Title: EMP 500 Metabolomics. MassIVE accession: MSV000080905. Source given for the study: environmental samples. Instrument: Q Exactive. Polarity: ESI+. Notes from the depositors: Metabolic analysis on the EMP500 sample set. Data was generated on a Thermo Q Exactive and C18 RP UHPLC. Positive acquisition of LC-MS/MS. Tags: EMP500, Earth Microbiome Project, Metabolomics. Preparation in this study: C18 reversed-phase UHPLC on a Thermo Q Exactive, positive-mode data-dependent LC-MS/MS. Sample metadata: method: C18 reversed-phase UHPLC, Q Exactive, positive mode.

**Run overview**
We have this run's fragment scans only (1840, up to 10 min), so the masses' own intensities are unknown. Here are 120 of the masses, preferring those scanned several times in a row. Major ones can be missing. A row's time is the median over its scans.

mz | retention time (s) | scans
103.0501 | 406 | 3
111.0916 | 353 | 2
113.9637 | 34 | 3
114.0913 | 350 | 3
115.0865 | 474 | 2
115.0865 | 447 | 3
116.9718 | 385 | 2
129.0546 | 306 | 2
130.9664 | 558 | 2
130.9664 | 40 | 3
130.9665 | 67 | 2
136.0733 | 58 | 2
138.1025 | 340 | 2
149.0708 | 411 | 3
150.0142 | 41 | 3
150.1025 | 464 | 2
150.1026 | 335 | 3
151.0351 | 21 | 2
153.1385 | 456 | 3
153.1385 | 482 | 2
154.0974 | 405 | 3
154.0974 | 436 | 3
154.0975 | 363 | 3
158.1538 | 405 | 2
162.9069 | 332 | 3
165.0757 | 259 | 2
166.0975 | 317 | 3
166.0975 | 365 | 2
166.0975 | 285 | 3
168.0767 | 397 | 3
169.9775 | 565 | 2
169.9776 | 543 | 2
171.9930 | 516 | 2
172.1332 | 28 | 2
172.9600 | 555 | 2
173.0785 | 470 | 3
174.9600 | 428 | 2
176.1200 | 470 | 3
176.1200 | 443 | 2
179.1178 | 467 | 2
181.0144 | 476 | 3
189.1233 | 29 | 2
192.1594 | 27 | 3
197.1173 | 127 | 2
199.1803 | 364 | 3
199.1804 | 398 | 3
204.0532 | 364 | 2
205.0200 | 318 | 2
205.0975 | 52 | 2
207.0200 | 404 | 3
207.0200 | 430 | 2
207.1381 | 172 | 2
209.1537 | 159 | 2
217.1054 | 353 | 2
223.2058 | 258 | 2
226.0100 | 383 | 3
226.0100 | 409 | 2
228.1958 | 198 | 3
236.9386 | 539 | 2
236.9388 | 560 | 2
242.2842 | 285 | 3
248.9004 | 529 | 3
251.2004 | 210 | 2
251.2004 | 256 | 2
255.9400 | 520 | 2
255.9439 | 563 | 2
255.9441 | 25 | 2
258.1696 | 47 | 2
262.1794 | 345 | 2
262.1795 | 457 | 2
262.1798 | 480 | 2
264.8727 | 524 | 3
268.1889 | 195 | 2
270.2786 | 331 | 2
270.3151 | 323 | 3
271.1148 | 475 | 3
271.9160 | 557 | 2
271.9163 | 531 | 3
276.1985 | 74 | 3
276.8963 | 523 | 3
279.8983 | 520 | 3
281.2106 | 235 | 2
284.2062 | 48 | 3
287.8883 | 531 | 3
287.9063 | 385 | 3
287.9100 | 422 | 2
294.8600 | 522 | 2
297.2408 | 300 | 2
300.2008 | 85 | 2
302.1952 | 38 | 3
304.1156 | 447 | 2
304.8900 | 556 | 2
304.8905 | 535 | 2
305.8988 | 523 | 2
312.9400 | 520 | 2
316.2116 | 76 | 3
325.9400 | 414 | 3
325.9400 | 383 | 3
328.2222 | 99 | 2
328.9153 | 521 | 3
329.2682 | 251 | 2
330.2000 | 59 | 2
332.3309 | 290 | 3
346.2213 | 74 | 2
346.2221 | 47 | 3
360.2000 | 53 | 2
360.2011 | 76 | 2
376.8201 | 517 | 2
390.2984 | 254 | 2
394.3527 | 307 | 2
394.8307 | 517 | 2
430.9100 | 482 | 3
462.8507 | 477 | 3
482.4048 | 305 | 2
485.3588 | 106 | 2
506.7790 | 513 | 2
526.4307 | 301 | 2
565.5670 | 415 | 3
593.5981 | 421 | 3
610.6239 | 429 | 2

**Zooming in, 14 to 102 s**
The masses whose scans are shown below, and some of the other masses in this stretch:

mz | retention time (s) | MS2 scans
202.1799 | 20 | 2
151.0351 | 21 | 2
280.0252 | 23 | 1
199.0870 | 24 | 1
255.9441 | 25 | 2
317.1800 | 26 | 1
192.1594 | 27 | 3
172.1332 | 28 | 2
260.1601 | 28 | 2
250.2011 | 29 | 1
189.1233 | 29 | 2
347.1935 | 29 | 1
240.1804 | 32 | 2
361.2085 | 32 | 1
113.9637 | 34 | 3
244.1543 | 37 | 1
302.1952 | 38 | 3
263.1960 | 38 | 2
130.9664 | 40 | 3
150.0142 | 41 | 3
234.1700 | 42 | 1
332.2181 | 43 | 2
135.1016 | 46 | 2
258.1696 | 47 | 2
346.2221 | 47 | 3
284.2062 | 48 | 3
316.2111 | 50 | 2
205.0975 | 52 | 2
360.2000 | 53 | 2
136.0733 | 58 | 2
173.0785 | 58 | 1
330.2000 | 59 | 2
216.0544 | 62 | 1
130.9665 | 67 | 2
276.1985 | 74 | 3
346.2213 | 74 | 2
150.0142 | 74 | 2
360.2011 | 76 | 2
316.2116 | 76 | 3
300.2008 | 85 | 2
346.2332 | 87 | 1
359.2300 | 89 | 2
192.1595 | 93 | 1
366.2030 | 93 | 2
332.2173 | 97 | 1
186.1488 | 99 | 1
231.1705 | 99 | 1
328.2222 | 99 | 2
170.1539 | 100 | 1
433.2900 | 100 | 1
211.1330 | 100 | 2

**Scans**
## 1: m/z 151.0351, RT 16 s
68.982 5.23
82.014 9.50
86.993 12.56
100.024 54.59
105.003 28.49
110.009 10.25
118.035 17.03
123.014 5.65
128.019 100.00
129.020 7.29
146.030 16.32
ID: Likely magnesium adduct ion: MgC5H7N2O2+.

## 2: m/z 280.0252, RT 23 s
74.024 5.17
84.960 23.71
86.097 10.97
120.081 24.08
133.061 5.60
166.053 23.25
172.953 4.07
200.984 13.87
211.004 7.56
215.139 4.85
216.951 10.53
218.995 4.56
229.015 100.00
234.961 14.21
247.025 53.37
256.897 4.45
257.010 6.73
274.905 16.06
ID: Low-mass fragments fit 74.024 C2H4NO2+. No formula scored well. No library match.

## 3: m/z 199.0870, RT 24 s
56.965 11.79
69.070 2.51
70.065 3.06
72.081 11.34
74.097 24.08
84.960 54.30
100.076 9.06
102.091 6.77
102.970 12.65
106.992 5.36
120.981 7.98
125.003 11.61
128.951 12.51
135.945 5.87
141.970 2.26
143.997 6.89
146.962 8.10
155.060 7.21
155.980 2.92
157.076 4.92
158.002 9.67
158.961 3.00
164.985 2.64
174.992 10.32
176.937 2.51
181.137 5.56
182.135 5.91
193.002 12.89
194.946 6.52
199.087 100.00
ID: Low-mass fragments fit 157.076 C10H9N2+. No formula scored well. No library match.

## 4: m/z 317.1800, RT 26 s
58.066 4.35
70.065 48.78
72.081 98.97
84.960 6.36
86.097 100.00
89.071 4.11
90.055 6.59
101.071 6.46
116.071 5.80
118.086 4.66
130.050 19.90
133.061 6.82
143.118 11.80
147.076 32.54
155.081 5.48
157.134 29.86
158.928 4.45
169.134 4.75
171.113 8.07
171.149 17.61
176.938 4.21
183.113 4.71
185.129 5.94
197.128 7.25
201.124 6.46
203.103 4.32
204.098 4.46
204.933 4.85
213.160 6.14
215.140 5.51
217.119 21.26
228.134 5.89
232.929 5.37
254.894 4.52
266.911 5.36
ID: Ion C13H25N4O5+, likely [M+H]+ of C13H24N4O5; structure open.
Fragment ions: 58.066 C3H8N+; 70.065 C4H8N+; 72.081 C4H10N+; 86.097 C5H12N+; 89.071 C3H9N2O+; 90.055 C3H8NO2+; 101.071 C4H9N2O+; 116.071 C5H10NO2+; 118.086 C5H12NO2+; 130.050 C5H8NO3+; 133.061 C4H9N2O3+; 143.118 C7H15N2O+; 147.076 C5H11N2O3+; 155.081 C7H11N2O2+; 157.134 C8H17N2O+; 169.134 C9H17N2O+; 171.113 C8H15N2O2+; 171.149 C9H19N2O+; 183.113 C9H15N2O2+; 185.129 C9H17N2O2+; 197.128 C10H17N2O2+; 201.124 C9H17N2O3+; 203.103 C8H15N2O4+; 204.098 C7H14N3O4+; 213.160 C11H21N2O2+; 217.119 C9H17N2O4+; 228.134 C10H18N3O3+ loss of C3H7NO2

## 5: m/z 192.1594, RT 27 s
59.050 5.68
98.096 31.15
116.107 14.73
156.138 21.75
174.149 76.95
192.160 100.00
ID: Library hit: Triisopropanolamine; C9H21NO3; [M+H]+; CC(O)CN(CC(C)O)CC(C)O.
Fragment ions: 59.050 C3H7O+; 98.096 C6H12N+; 116.107 C6H14NO+ loss of C3H8O2; 156.138 C9H18NO+ loss of 2 H2O; 174.149 C9H20NO2+ loss of H2O; 192.160 C9H22NO3+ precursor

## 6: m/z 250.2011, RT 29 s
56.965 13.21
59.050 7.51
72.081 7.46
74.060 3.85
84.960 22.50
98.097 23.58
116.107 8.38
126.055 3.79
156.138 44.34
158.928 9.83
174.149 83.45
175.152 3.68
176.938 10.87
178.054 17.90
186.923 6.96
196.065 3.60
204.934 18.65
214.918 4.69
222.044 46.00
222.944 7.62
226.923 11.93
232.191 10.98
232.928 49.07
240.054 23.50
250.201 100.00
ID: Ion C12H28NO4+, likely [M+H]+ of C12H27NO4; structure open.

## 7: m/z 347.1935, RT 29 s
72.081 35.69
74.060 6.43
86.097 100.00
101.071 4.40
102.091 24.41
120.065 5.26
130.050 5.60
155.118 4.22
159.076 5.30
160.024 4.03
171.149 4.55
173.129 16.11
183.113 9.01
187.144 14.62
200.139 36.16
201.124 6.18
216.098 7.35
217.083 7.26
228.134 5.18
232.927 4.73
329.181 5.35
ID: Ion C14H27N4O6+, likely [M+H]+ of C14H26N4O6; structure open.
Fragment ions: 72.081 C4H10N+; 74.060 C3H8NO+; 86.097 C5H12N+; 101.071 C4H9N2O+; 102.091 C5H12NO+; 120.065 C4H10NO3+; 130.050 C5H8NO3+; 155.118 C8H15N2O+; 159.076 C6H11N2O3+; 160.024 C5H6NO5+; 171.149 C9H19N2O+; 173.129 C8H17N2O2+; 183.113 C9H15N2O2+; 187.144 C9H19N2O2+; 200.139 C9H18N3O2+; 201.124 C9H17N2O3+; 216.098 C8H14N3O4+; 217.083 C8H13N2O5+; 228.134 C10H18N3O3+; 329.181 C14H25N4O5+ loss of H2O

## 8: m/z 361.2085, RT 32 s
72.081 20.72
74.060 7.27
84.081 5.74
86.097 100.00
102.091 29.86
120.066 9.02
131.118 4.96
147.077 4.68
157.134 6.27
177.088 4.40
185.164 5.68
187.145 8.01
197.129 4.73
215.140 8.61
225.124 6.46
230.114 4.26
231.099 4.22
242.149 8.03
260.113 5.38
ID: Ion C15H29N4O6+, likely [M+H]+ of C15H28N4O6; structure open.
Fragment ions: 72.081 C4H10N+; 74.060 C3H8NO+; 84.081 C5H10N+; 86.097 C5H12N+; 102.091 C5H12NO+; 120.066 C4H10NO3+; 131.118 C6H15N2O+; 147.077 C5H11N2O3+; 157.134 C8H17N2O+; 177.088 C6H13N2O4+; 185.164 C10H21N2O+; 187.145 C9H19N2O2+; 197.129 C10H17N2O2+; 215.140 C10H19N2O3+; 225.124 C11H17N2O3+; 230.114 C9H16N3O4+; 231.099 C9H15N2O5+; 242.149 C11H20N3O3+; 260.113 C11H18NO6+

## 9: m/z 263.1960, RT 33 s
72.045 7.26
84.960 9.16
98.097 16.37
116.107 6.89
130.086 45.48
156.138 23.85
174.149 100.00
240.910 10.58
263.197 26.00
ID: Ion C12H27N2O4+, likely [M+H]+ of C12H26N2O4; structure open.
Fragment ions: 72.045 C3H6NO+; 98.097 C6H12N+; 116.107 C6H14NO+; 130.086 C6H12NO2+; 156.138 C9H18NO+; 174.149 C9H20NO2+ loss of C3H7NO2; 263.197 C12H27N2O4+ precursor

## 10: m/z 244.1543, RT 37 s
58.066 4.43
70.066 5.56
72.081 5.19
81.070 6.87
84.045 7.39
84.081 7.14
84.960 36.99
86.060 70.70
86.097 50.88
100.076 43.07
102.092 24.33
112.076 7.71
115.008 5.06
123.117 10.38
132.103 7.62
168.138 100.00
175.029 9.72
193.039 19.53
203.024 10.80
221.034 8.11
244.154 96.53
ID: Ion formula C12H22NO4+; adduct and structure open.
Fragment ions: 58.066 C3H8N+; 70.066 C4H8N+; 72.081 C4H10N+; 81.070 C6H9+; 84.045 C4H6NO+; 84.081 C5H10N+; 86.060 C4H8NO+; 86.097 C5H12N+; 100.076 C5H10NO+; 102.092 C5H12NO+; 112.076 C6H10NO+; 123.117 C9H15+; 168.138 C10H18NO+ loss of C2H4O3; 244.154 C12H22NO4+ precursor

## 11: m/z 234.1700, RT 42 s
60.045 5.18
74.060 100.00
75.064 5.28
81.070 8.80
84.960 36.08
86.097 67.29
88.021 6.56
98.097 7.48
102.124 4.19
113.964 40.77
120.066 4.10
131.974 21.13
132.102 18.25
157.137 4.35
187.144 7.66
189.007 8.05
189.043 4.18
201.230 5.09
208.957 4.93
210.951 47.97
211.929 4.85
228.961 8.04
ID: Ion formula C11H24NO4+; adduct and structure open.
Fragment ions: 60.045 C2H6NO+; 74.060 C3H8NO+; 81.070 C6H9+; 86.097 C5H12N+; 98.097 C6H12N+; 120.066 C4H10NO3+; 132.102 C6H14NO2+

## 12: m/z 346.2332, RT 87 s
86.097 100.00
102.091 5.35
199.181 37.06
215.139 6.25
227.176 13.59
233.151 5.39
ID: Ion C16H32N3O5+, likely [M+H]+ of C16H31N3O5; structure open. Likely class: Polypeptides.
Fragment ions: 86.097 C5H12N+; 102.091 C5H12NO+; 199.181 C11H23N2O+; 215.139 C10H19N2O3+; 227.176 C12H23N2O2+; 233.151 C10H21N2O4+

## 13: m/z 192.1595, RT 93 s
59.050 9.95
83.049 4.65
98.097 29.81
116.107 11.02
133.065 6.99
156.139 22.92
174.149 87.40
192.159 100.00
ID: C9H21NO3, seen as [M+H]+. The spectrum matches Triisopropanolamine, CC(O)CN(CC(C)O)CC(C)O (MSI level 2).
Fragment ions: 59.050 C3H7O+; 98.097 C6H12N+; 116.107 C6H14NO+ loss of C3H8O2; 156.139 C9H18NO+ loss of 2 H2O; 174.149 C9H20NO2+ loss of H2O; 192.159 C9H22NO3+ precursor

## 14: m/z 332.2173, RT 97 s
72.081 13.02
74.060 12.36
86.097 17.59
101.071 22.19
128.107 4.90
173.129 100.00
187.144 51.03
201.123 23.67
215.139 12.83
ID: Ion C15H30N3O5+, likely [M+H]+ of C15H29N3O5; structure open.
Possible structures for C15H29N3O5 [M+H]+ (probability): Thr-Val-Leu, CC(C)CC(NC(=O)C(NC(=O)C(N)C(C)O)C(C)C)C(=O)O 0.20; Thr-Val-Ile, CCC(C)C(NC(=O)C(NC(=O)C(N)C(C)O)C(C)C)C(=O)O 0.14; other 0.66
Fragment ions: 72.081 C4H10N+; 74.060 C3H8NO+; 86.097 C5H12N+; 101.071 C4H9N2O+; 128.107 C7H14NO+; 173.129 C8H17N2O2+; 187.144 C9H19N2O2+; 201.123 C9H17N2O3+; 215.139 C10H19N2O3+

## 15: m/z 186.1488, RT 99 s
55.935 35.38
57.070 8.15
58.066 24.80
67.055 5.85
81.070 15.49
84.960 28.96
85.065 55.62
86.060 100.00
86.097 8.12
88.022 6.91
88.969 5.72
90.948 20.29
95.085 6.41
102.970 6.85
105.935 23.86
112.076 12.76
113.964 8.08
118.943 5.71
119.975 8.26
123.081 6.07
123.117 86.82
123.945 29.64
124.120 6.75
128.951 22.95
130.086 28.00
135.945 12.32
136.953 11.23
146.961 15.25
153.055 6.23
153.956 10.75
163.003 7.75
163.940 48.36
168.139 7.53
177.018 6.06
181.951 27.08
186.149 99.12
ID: Ion formula C10H20NO2+; adduct and structure open.
Fragment ions: 57.070 C4H9+; 58.066 C3H8N+; 67.055 C5H7+; 81.070 C6H9+; 85.065 C5H9O+; 86.060 C4H8NO+; 86.097 C5H12N+; 95.085 C7H11+ loss of C3H9NO2; 112.076 C6H10NO+ loss of C4H10O; 123.081 C8H11O+; 123.117 C9H15+ loss of CH5NO2; 130.086 C6H12NO2+ loss of C4H8; 168.139 C10H18NO+ loss of H2O; 186.149 C10H20NO2+ precursor

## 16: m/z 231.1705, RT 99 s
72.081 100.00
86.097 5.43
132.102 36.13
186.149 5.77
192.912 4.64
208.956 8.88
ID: Ion C11H23N2O3+, likely [M+H]+ of C11H22N2O3; structure open. Likely class: Carboxylic acids and derivatives.
Possible structures for C11H22N2O3 [M+H]+ (probability): Valylleucine, CC(C)CC(NC(=O)C(N)C(C)C)C(=O)O 0.08; ValylIsoleucine, CCC(C)C(NC(=O)C(N)C(C)C)C(=O)O 0.05; other 0.87
Fragment ions: 72.081 C4H10N+; 86.097 C5H12N+; 132.102 C6H14NO2+ loss of C5H9NO; 186.149 C10H20NO2+ loss of CH3NO

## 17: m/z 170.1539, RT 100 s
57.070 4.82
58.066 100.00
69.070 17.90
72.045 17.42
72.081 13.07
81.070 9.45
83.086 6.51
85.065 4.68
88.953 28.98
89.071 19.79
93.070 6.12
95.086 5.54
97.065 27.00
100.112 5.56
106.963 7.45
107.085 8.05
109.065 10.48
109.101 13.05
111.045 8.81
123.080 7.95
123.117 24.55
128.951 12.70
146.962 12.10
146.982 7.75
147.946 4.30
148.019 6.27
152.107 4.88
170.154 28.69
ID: Ion C10H20NO+, likely [M+H]+ of C10H19NO; structure open.
Fragment ions: 57.070 C4H9+; 58.066 C3H8N+; 69.070 C5H9+; 72.045 C3H6NO+ loss of C7H14; 72.081 C4H10N+ loss of C6H10O; 81.070 C6H9+ loss of C4H11NO; 83.086 C6H11+ loss of C4H9NO; 85.065 C5H9O+ loss of C5H11N; 93.070 C7H9+; 95.086 C7H11+ loss of C3H9NO; 97.065 C6H9O+ loss of C4H11N; 100.112 C6H14N+ loss of C4H6O; 107.085 C8H11+; 109.101 C8H13+ loss of C2H7NO; 123.117 C9H15+ loss of CH5NO; 170.154 C10H20NO+ precursor

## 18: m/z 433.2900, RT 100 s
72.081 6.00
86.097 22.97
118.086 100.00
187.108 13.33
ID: Low-mass fragments fit 118.086 C5H12NO2+, 86.097 C5H12N+, 72.081 C4H10N+. Candidate ion formulas, none certain: C21H41N2O7+, score 0.44. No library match.

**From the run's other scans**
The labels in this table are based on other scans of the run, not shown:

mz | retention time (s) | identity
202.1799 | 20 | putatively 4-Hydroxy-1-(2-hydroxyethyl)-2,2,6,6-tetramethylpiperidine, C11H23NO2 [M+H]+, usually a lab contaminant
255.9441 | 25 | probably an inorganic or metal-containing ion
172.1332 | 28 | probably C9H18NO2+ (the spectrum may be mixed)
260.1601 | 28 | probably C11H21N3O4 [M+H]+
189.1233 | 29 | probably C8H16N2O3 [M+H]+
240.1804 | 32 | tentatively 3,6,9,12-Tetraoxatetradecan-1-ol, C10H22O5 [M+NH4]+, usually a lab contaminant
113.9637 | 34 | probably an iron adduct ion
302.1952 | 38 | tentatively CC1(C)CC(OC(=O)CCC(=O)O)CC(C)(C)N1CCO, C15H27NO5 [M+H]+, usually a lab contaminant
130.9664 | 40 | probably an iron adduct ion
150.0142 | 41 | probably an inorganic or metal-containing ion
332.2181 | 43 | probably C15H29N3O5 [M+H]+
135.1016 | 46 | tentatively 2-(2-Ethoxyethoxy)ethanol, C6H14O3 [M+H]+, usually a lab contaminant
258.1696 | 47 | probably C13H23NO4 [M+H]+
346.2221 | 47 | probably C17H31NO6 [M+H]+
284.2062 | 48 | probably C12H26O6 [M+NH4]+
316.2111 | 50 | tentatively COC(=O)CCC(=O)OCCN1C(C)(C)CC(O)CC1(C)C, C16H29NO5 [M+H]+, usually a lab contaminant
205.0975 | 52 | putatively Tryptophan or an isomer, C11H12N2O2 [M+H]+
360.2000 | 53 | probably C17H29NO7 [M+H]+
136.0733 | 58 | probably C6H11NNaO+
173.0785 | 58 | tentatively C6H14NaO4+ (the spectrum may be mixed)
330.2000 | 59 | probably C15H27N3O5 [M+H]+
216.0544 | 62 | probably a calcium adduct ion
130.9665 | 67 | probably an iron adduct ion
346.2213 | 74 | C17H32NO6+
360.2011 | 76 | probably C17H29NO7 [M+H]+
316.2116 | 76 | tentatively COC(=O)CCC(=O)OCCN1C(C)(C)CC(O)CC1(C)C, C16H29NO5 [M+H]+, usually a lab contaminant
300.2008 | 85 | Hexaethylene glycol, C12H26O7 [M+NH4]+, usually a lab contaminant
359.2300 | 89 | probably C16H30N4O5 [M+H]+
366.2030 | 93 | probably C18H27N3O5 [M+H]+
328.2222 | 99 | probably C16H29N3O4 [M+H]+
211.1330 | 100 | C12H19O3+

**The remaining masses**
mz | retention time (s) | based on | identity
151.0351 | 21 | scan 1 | probably a magnesium adduct ion
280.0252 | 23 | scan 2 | unknown
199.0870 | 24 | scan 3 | unknown
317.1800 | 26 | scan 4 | probably C13H24N4O5 [M+H]+
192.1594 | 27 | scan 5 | putatively Triisopropanolamine, C9H21NO3 [M+H]+, usually a lab contaminant
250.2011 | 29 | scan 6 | probably C12H27NO4 [M+H]+
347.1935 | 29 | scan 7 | probably C14H26N4O6 [M+H]+
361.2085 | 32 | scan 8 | probably C15H28N4O6 [M+H]+
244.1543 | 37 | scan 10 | C12H22NO4+
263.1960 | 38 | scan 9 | probably C12H26N2O4 [M+H]+
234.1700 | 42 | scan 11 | C11H24NO4+
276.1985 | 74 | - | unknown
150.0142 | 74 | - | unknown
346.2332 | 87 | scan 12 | probably C16H31N3O5 [M+H]+
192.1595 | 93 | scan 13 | putatively Triisopropanolamine, C9H21NO3 [M+H]+, usually a lab contaminant
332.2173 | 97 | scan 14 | probably C15H29N3O5 [M+H]+
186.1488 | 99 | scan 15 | C10H20NO2+
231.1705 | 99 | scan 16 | probably C11H22N2O3 [M+H]+
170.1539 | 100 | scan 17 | probably C10H19NO [M+H]+
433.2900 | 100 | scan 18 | unknown